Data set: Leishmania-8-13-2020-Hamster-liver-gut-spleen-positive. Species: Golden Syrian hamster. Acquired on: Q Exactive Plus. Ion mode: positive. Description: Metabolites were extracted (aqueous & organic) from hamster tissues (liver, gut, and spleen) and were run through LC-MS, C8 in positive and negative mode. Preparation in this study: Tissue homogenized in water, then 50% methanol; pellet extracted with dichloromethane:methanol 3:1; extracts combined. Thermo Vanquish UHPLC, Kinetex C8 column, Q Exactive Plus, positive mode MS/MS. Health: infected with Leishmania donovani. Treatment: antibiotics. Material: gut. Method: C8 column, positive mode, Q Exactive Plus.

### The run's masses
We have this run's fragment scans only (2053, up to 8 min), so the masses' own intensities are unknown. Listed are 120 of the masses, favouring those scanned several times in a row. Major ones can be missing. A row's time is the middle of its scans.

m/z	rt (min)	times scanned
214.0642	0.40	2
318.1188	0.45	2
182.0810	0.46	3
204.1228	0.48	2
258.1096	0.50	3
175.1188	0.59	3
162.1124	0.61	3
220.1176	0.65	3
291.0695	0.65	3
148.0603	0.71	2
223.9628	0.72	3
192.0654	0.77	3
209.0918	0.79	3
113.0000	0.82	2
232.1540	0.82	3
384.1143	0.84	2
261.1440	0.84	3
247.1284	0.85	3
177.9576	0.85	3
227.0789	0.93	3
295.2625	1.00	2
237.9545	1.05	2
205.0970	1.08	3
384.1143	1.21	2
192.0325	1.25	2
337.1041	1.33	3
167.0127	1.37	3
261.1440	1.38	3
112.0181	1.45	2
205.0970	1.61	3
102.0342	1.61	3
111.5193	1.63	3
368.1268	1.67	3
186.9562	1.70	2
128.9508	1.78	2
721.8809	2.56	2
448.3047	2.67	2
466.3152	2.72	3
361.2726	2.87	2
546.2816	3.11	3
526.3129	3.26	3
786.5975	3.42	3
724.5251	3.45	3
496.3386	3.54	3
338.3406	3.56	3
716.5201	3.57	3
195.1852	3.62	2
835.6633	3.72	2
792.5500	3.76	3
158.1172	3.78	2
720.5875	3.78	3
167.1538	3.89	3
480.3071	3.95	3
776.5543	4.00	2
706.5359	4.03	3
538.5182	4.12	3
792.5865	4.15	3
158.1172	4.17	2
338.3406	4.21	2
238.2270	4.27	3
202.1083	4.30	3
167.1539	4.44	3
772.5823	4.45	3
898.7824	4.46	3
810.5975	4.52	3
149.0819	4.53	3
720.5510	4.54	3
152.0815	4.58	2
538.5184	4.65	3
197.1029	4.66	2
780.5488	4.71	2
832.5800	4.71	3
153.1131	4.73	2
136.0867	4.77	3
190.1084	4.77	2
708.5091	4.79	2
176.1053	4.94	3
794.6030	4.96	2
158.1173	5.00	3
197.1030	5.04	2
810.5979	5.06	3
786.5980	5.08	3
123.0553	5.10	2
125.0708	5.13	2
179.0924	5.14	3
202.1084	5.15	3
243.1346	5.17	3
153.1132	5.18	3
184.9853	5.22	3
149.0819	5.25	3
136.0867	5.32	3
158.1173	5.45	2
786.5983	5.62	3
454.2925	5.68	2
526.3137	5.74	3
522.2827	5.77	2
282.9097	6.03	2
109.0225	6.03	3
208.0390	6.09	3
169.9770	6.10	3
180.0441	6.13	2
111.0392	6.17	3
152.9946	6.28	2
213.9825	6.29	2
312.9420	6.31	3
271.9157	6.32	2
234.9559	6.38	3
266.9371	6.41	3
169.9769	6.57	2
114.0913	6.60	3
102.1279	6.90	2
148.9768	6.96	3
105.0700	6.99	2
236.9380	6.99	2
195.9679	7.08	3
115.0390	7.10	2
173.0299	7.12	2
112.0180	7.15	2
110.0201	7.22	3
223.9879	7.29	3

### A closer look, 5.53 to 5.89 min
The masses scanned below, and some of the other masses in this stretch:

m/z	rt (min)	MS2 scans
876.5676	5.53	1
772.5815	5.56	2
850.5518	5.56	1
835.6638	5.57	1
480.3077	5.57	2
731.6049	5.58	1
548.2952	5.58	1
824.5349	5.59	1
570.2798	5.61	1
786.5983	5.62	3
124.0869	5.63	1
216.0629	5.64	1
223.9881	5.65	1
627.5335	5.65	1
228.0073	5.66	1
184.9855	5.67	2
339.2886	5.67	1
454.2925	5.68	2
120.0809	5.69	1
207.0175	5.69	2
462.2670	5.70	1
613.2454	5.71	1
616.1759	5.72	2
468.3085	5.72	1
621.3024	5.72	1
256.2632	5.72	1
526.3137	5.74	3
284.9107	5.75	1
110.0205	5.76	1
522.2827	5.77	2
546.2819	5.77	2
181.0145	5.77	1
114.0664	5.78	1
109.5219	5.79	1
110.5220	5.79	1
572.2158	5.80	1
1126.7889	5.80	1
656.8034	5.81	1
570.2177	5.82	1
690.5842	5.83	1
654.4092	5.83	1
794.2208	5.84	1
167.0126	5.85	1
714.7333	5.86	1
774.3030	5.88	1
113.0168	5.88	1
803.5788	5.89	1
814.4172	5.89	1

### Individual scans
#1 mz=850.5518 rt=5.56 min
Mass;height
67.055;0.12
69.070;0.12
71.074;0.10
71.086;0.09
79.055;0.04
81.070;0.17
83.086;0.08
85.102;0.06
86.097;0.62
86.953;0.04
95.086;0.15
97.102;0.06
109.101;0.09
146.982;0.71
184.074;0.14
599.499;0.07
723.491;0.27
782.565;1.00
Ion formula probably C45H82NNaO10P+. This ion alone may not settle the call. Confidence 0.51.
Peaks:
  m/z 146.982 C2H5NaO4P+
  m/z 109.101 C8H13+
  m/z 97.102 C7H13+
  m/z 95.086 C7H11+
  m/z 86.097 C5H12N+
  m/z 85.102 C6H13+
  m/z 83.086 C6H11+
  m/z 81.070 C6H9+
  m/z 79.055 C6H7+
  m/z 71.086 C5H11+
  m/z 69.070 C5H9+
  m/z 67.055 C5H7+

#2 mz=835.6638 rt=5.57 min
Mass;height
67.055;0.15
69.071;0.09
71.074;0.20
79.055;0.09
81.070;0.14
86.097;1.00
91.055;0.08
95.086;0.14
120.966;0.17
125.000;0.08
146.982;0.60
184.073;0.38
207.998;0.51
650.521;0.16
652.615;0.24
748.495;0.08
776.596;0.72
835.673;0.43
Ion C47H93N2NaO6P+, likely [M+Na]+ of C47H93N2O6P; structure open. Confidence 0.87.
Peaks:
  m/z 835.673 precursor
  m/z 776.596 C44H84NNaO6P+
  m/z 207.998 C3H8NNaO6P+
  m/z 146.982 C2H5NaO4P+
  m/z 95.086 C7H11+
  m/z 91.055 C7H7+
  m/z 86.097 C5H12N+
  m/z 81.070 C6H9+
  m/z 79.055 C6H7+
  m/z 69.071 C5H9+
  m/z 67.055 C5H7+

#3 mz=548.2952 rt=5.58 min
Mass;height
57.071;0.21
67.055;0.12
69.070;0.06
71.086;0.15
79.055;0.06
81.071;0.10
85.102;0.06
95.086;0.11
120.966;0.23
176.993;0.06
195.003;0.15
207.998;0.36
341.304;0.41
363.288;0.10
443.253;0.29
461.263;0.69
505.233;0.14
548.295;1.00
Composition C24H48NNaO9P+; not identified further. Confidence 0.98. Likely class: Glycerophospholipids.
Peaks:
  m/z 548.295 precursor
  m/z 341.304 C21H41O3+
  m/z 207.998 C3H8NNaO6P+
  m/z 195.003 C3H9NaO6P+
  m/z 176.993 C3H7NaO5P+
  m/z 95.086 C7H11+
  m/z 85.102 C6H13+
  m/z 81.071 C6H9+
  m/z 79.055 C6H7+
  m/z 71.086 C5H11+
  m/z 69.070 C5H9+
  m/z 67.055 C5H7+
  m/z 57.071 C4H9+

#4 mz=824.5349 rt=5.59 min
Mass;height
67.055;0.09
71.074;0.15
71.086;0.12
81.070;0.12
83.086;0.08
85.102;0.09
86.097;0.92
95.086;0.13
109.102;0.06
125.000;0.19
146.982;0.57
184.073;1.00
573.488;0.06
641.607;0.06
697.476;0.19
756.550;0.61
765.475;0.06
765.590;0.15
Small ions: 109.102 C8H13+, 95.086 C7H11+, 86.097 C5H12N+, 85.102 C6H13+, 83.086 C6H11+, 81.070 C6H9+, 71.086 C5H11+, 67.055 C5H7+.

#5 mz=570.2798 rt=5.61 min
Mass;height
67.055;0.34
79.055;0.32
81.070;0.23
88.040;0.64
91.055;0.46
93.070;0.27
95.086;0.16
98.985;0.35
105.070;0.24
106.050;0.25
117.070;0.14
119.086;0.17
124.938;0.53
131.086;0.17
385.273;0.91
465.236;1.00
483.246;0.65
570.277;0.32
Composition C28H45NO9P+; not identified further. Confidence 1.00.
Peaks:
  m/z 131.086 C10H11+
  m/z 119.086 C9H11+
  m/z 117.070 C9H9+
  m/z 106.050 C3H8NO3+
  m/z 105.070 C8H9+
  m/z 98.985 H4O4P+
  m/z 95.086 C7H11+
  m/z 93.070 C7H9+
  m/z 91.055 C7H7+
  m/z 88.040 C3H6NO2+
  m/z 81.070 C6H9+
  m/z 79.055 C6H7+
  m/z 67.055 C5H7+

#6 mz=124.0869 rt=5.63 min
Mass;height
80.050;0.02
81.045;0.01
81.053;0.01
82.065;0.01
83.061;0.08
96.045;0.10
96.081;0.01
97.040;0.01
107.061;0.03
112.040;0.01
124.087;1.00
Composition C6H10N3+; not identified further. Confidence 1.00.
Peaks:
  m/z 124.087 precursor
  m/z 107.061 C6H7N2+
  m/z 83.061 C4H7N2+
  m/z 82.065 C5H8N+
  m/z 81.045 C4H5N2+
  m/z 80.050 C5H6N+

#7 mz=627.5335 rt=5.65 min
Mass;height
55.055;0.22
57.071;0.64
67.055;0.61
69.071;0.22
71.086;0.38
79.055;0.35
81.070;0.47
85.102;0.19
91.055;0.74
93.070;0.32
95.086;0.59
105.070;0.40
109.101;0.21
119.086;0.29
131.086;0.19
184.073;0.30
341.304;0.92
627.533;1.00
Small ions: 131.086 C10H11+, 119.086 C9H11+, 109.101 C8H13+, 105.070 C8H9+, 95.086 C7H11+, 93.070 C7H9+, 91.055 C7H7+, 85.102 C6H13+, 81.070 C6H9+, 79.055 C6H7+, 71.086 C5H11+, 69.071 C5H9+, 67.055 C5H7+, 57.071 C4H9+, 55.055 C4H7+. Possible markers: 91.055 (benzyl or tropylium).

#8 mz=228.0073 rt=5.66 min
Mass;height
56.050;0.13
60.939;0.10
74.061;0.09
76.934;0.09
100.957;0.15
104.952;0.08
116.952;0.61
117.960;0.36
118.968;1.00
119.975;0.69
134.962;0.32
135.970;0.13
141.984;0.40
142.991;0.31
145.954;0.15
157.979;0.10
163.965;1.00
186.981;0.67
Likely inorganic or metal-containing ion. Confidence 0.80.

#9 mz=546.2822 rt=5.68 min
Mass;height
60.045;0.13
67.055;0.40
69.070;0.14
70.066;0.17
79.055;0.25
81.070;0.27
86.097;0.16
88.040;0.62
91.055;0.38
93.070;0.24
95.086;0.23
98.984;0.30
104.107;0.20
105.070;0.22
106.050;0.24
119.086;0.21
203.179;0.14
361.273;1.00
Probably LPS 20:4, C26H44NO9P, as [M+H]+. Confidence 0.89.
Peaks:
  m/z 361.273 C23H37O3+
  m/z 203.179 C15H23+
  m/z 119.086 C9H11+
  m/z 106.050 C3H8NO3+
  m/z 105.070 C8H9+
  m/z 104.107 C5H14NO+
  m/z 98.984 H4O4P+
  m/z 95.086 C7H11+
  m/z 93.070 C7H9+
  m/z 91.055 C7H7+
  m/z 88.040 C3H6NO2+
  m/z 86.097 C5H12N+
  m/z 81.070 C6H9+
  m/z 79.055 C6H7+
  m/z 70.066 C4H8N+
  m/z 69.070 C5H9+
  m/z 67.055 C5H7+
  m/z 60.045 C2H6NO+

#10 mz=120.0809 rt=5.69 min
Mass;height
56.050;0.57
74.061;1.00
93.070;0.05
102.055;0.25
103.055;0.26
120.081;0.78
Composition C8H10N+; not identified further.

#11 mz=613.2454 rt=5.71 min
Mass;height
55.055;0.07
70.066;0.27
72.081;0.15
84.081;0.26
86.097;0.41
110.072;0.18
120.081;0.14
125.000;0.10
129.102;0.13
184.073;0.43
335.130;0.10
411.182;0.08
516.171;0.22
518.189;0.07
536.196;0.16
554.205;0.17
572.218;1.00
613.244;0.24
Small ions: 120.081 C8H10N+, 110.072 C5H8N3+, 86.097 C5H12N+, 84.081 C5H10N+, 72.081 C4H10N+, 70.066 C4H8N+, 55.055 C4H7+. Possible markers: 110.072 (histidine immonium), 84.081 (lysine or pipecolate immonium), 70.066 (proline immonium).

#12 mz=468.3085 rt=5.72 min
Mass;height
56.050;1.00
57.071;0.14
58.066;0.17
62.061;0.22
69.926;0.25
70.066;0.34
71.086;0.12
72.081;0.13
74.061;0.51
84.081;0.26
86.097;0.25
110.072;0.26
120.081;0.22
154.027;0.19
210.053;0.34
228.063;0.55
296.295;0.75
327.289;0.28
Ranked ion formulas (unconfirmed): C22H47NO7P+ 0.71. If C22H47NO7P+: peaks explained: 327.289 C20H39O3+, 296.295 C19H38NO+, 228.063 C6H15NO6P+, 210.053 C6H13NO5P+, 154.027 C3H9NO4P+, 120.081 C8H10N+, 86.097 C5H12N+, 84.081 C5H10N+, 74.061 C3H8NO+, 72.081 C4H10N+, 71.086 C5H11+, 70.066 C4H8N+, 62.061 C2H8NO+, 58.066 C3H8N+, 57.071 C4H9+, 56.050 C3H6N+.

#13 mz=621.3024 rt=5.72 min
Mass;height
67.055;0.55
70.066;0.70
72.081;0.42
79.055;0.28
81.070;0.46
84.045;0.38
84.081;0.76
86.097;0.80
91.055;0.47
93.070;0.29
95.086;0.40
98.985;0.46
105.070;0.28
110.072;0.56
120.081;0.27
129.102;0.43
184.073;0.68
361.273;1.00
Small ions: 120.081 C8H10N+, 105.070 C8H9+, 95.086 C7H11+, 93.070 C7H9+, 91.055 C7H7+, 86.097 C5H12N+, 84.081 C5H10N+, 84.045 C4H6NO+, 81.070 C6H9+, 79.055 C6H7+, 72.081 C4H10N+, 70.066 C4H8N+, 67.055 C5H7+. Possible markers: 120.081 (phenylalanine immonium), 91.055 (benzyl or tropylium), 84.081 (lysine or pipecolate immonium).

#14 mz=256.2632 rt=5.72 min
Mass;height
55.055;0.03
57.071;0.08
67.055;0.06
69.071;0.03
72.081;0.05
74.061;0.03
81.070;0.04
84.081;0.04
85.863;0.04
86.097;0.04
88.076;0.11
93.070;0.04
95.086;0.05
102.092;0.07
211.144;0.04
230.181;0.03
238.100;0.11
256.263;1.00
Ion C16H34NO+, likely [M+H]+ of C16H33NO; structure open. Confidence 0.80.
Peaks:
  m/z 256.263 precursor
  m/z 102.092 C5H12NO+
  m/z 95.086 C7H11+
  m/z 93.070 C7H9+
  m/z 88.076 C4H10NO+
  m/z 86.097 C5H12N+
  m/z 84.081 C5H10N+
  m/z 81.070 C6H9+
  m/z 74.061 C3H8NO+
  m/z 72.081 C4H10N+
  m/z 69.071 C5H9+
  m/z 67.055 C5H7+
  m/z 57.071 C4H9+
  m/z 55.055 C4H7+
Candidates for C16H33NO [M+H]+, with the chance of each:
  Palmitamide, CCCCCCCCCCCCCCCC(N)=O, p=21%
  none of these, p=79%

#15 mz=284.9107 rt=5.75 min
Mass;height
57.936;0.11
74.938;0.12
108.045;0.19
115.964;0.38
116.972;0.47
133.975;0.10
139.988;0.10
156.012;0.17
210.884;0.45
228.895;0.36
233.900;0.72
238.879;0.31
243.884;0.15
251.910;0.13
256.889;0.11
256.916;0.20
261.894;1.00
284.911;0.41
Likely inorganic or metal-containing ion. Confidence 0.80.

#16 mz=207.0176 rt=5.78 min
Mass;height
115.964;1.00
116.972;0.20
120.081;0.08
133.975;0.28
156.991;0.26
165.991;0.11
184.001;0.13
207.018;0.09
Likely inorganic or metal-containing ion. Confidence 0.80.

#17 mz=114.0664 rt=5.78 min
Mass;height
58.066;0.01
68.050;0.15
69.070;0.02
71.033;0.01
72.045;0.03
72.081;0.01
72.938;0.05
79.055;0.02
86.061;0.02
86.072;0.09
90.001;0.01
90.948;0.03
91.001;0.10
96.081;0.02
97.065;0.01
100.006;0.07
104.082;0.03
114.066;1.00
Composition C4H8N3O+; not identified further. A better scan would help confirm this.

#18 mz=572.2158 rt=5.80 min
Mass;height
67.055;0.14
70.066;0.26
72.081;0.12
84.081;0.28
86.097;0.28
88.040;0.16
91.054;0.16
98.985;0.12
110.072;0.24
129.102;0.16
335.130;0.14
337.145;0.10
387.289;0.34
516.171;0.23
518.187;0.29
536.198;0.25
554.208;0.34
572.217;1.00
Losses from the precursor: H2O to 554.208, 2 H2O to 536.198, 3 H2O to 518.187. Small ions: 91.054 C7H7+, 88.040 C3H6NO2+, 86.097 C5H12N+, 84.081 C5H10N+, 72.081 C4H10N+, 70.066 C4H8N+, 67.055 C5H7+. Possible markers: 91.054 (benzyl or tropylium), 86.097 (leucine or isoleucine immonium), 84.081 (lysine or pipecolate immonium).

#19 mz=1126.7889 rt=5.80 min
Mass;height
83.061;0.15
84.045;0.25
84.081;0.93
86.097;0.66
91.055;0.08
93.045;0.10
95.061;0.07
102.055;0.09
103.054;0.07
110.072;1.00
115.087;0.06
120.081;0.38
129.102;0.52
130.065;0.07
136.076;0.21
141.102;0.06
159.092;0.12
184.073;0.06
Small ions: 159.092 C10H11N2+, 130.065 C9H8N+, 120.081 C8H10N+, 115.087 C5H11N2O+, 110.072 C5H8N3+, 103.054 C8H7+, 102.055 C4H8NO2+, 95.061 C5H7N2+, 93.045 C5H5N2+, 91.055 C7H7+, 86.097 C5H12N+, 84.081 C5H10N+, 84.045 C4H6NO+, 83.061 C4H7N2+. Possible markers: 120.081 (phenylalanine immonium), 110.072 (histidine immonium), 84.081 (lysine or pipecolate immonium).

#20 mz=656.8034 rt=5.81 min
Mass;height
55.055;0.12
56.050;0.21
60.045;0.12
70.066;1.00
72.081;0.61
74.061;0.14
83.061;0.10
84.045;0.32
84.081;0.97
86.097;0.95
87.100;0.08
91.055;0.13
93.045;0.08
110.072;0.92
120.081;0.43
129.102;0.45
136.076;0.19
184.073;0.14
Small ions: 120.081 C8H10N+, 110.072 C5H8N3+, 93.045 C5H5N2+, 91.055 C7H7+, 86.097 C5H12N+, 84.081 C5H10N+, 84.045 C4H6NO+, 83.061 C4H7N2+, 74.061 C3H8NO+, 72.081 C4H10N+, 70.066 C4H8N+, 60.045 C2H6NO+, 56.050 C3H6N+, 55.055 C4H7+. Possible markers: 120.081 (phenylalanine immonium), 110.072 (histidine immonium), 84.081 (lysine or pipecolate immonium).

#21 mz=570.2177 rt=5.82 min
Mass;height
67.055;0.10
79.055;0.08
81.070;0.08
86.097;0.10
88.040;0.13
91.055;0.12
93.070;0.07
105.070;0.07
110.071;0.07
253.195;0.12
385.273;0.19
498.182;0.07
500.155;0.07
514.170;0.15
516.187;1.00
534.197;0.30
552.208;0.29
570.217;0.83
Losses from the precursor: H2O to 552.208, 3 H2O to 516.187. Small ions: 110.071 C5H8N3+, 105.070 C8H9+, 93.070 C7H9+, 91.055 C7H7+, 88.040 C3H6NO2+, 86.097 C5H12N+, 81.070 C6H9+, 79.055 C6H7+, 67.055 C5H7+.

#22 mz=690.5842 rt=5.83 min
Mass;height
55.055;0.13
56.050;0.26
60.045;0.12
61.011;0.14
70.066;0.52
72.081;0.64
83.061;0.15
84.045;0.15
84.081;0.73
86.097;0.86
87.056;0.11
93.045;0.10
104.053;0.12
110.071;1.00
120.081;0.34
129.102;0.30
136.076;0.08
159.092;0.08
Small ions: 159.092 C10H11N2+, 120.081 C8H10N+, 110.071 C5H8N3+, 93.045 C5H5N2+, 87.056 C3H7N2O+, 86.097 C5H12N+, 84.081 C5H10N+, 84.045 C4H6NO+, 83.061 C4H7N2+, 72.081 C4H10N+, 70.066 C4H8N+, 60.045 C2H6NO+, 56.050 C3H6N+, 55.055 C4H7+. Possible markers: 120.081 (phenylalanine immonium), 110.071 (histidine immonium), 86.097 (leucine or isoleucine immonium).

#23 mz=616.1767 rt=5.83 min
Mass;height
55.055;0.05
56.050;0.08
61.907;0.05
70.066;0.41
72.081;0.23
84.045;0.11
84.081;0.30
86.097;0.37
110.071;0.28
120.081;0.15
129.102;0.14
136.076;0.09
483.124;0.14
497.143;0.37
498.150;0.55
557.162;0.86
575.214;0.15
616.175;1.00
Small ions: 120.081 C8H10N+, 110.071 C5H8N3+, 86.097 C5H12N+, 84.081 C5H10N+, 84.045 C4H6NO+, 72.081 C4H10N+, 70.066 C4H8N+, 56.050 C3H6N+, 55.055 C4H7+. Possible markers: 120.081 (phenylalanine immonium), 110.071 (histidine immonium), 86.097 (leucine or isoleucine immonium).

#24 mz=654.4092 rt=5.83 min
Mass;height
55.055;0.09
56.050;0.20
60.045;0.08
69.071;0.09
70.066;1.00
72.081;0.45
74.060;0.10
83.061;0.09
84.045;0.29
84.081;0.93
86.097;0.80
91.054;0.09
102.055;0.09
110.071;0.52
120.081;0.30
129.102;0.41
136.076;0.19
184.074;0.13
Small ions: 120.081 C8H10N+, 110.071 C5H8N3+, 102.055 C4H8NO2+, 91.054 C7H7+, 86.097 C5H12N+, 84.081 C5H10N+, 84.045 C4H6NO+, 83.061 C4H7N2+, 74.060 C3H8NO+, 72.081 C4H10N+, 70.066 C4H8N+, 69.071 C5H9+, 60.045 C2H6NO+, 56.050 C3H6N+, 55.055 C4H7+. Possible markers: 120.081 (phenylalanine immonium), 110.071 (histidine immonium), 84.081 (lysine or pipecolate immonium).

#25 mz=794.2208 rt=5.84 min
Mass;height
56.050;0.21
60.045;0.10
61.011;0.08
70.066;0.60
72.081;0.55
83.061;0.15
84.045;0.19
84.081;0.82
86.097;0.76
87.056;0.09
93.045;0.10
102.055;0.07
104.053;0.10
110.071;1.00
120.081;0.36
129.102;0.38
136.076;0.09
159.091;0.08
Small ions: 159.091 C10H11N2+, 120.081 C8H10N+, 110.071 C5H8N3+, 102.055 C4H8NO2+, 93.045 C5H5N2+, 87.056 C3H7N2O+, 86.097 C5H12N+, 84.081 C5H10N+, 84.045 C4H6NO+, 83.061 C4H7N2+, 72.081 C4H10N+, 70.066 C4H8N+, 60.045 C2H6NO+, 56.050 C3H6N+. Possible markers: 120.081 (phenylalanine immonium), 110.071 (histidine immonium), 84.081 (lysine or pipecolate immonium).

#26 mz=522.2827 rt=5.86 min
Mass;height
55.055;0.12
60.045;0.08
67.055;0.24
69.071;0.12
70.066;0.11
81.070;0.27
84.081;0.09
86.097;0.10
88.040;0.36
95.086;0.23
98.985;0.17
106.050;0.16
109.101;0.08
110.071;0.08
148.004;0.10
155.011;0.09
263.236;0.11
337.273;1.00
Tentatively the lipid LPS 18:2 (C24H44NO9P, [M+H]+). Confidence 0.53.
Peaks:
  m/z 337.273 C21H37O3+
  m/z 155.011 C3H8O5P+
  m/z 109.101 C8H13+
  m/z 106.050 C3H8NO3+
  m/z 98.985 H4O4P+
  m/z 95.086 C7H11+
  m/z 88.040 C3H6NO2+
  m/z 86.097 C5H12N+
  m/z 84.081 C5H10N+
  m/z 81.070 C6H9+
  m/z 70.066 C4H8N+
  m/z 69.071 C5H9+
  m/z 67.055 C5H7+
  m/z 60.045 C2H6NO+
  m/z 55.055 C4H7+

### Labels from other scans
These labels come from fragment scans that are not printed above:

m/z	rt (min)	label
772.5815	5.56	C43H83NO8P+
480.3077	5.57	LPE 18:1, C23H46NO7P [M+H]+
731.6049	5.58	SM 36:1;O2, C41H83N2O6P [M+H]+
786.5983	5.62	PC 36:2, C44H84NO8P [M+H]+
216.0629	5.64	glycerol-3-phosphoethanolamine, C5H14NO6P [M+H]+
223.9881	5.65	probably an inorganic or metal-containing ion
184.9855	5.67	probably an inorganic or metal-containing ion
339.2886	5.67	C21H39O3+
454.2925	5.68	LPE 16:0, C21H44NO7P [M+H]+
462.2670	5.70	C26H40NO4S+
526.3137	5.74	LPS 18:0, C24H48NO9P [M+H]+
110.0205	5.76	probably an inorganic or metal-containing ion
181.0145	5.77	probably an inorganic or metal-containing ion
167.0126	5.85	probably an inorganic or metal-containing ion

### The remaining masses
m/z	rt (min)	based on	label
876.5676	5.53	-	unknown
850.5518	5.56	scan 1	tentatively C45H82NNaO10P+
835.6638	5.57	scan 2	probably C47H93N2O6P [M+Na]+
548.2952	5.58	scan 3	C24H48NNaO9P+
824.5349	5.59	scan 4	unknown
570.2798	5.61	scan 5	C28H45NO9P+
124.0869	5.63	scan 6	C6H10N3+
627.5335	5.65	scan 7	unknown
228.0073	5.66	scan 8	probably an inorganic or metal-containing ion
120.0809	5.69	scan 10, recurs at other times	probably C8H10N+ (perhaps background, or a peak's tail)
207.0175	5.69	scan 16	probably an inorganic or metal-containing ion
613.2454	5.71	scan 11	unknown
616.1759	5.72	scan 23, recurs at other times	unknown (perhaps background, or a peak's tail)
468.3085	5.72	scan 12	unknown
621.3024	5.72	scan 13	unknown
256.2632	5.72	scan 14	probably C16H33NO [M+H]+
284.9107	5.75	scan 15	probably an inorganic or metal-containing ion
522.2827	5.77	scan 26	tentatively LPS 18:2, C24H44NO9P [M+H]+
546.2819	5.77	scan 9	likely LPS 20:4, C26H44NO9P [M+H]+
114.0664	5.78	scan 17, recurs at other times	probably C4H8N3O+ (perhaps background, or a peak's tail)
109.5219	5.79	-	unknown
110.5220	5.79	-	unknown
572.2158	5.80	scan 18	unknown
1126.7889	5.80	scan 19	unknown
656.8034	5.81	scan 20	unknown
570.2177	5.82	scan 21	unknown
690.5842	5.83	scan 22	unknown
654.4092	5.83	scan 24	unknown
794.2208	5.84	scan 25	unknown
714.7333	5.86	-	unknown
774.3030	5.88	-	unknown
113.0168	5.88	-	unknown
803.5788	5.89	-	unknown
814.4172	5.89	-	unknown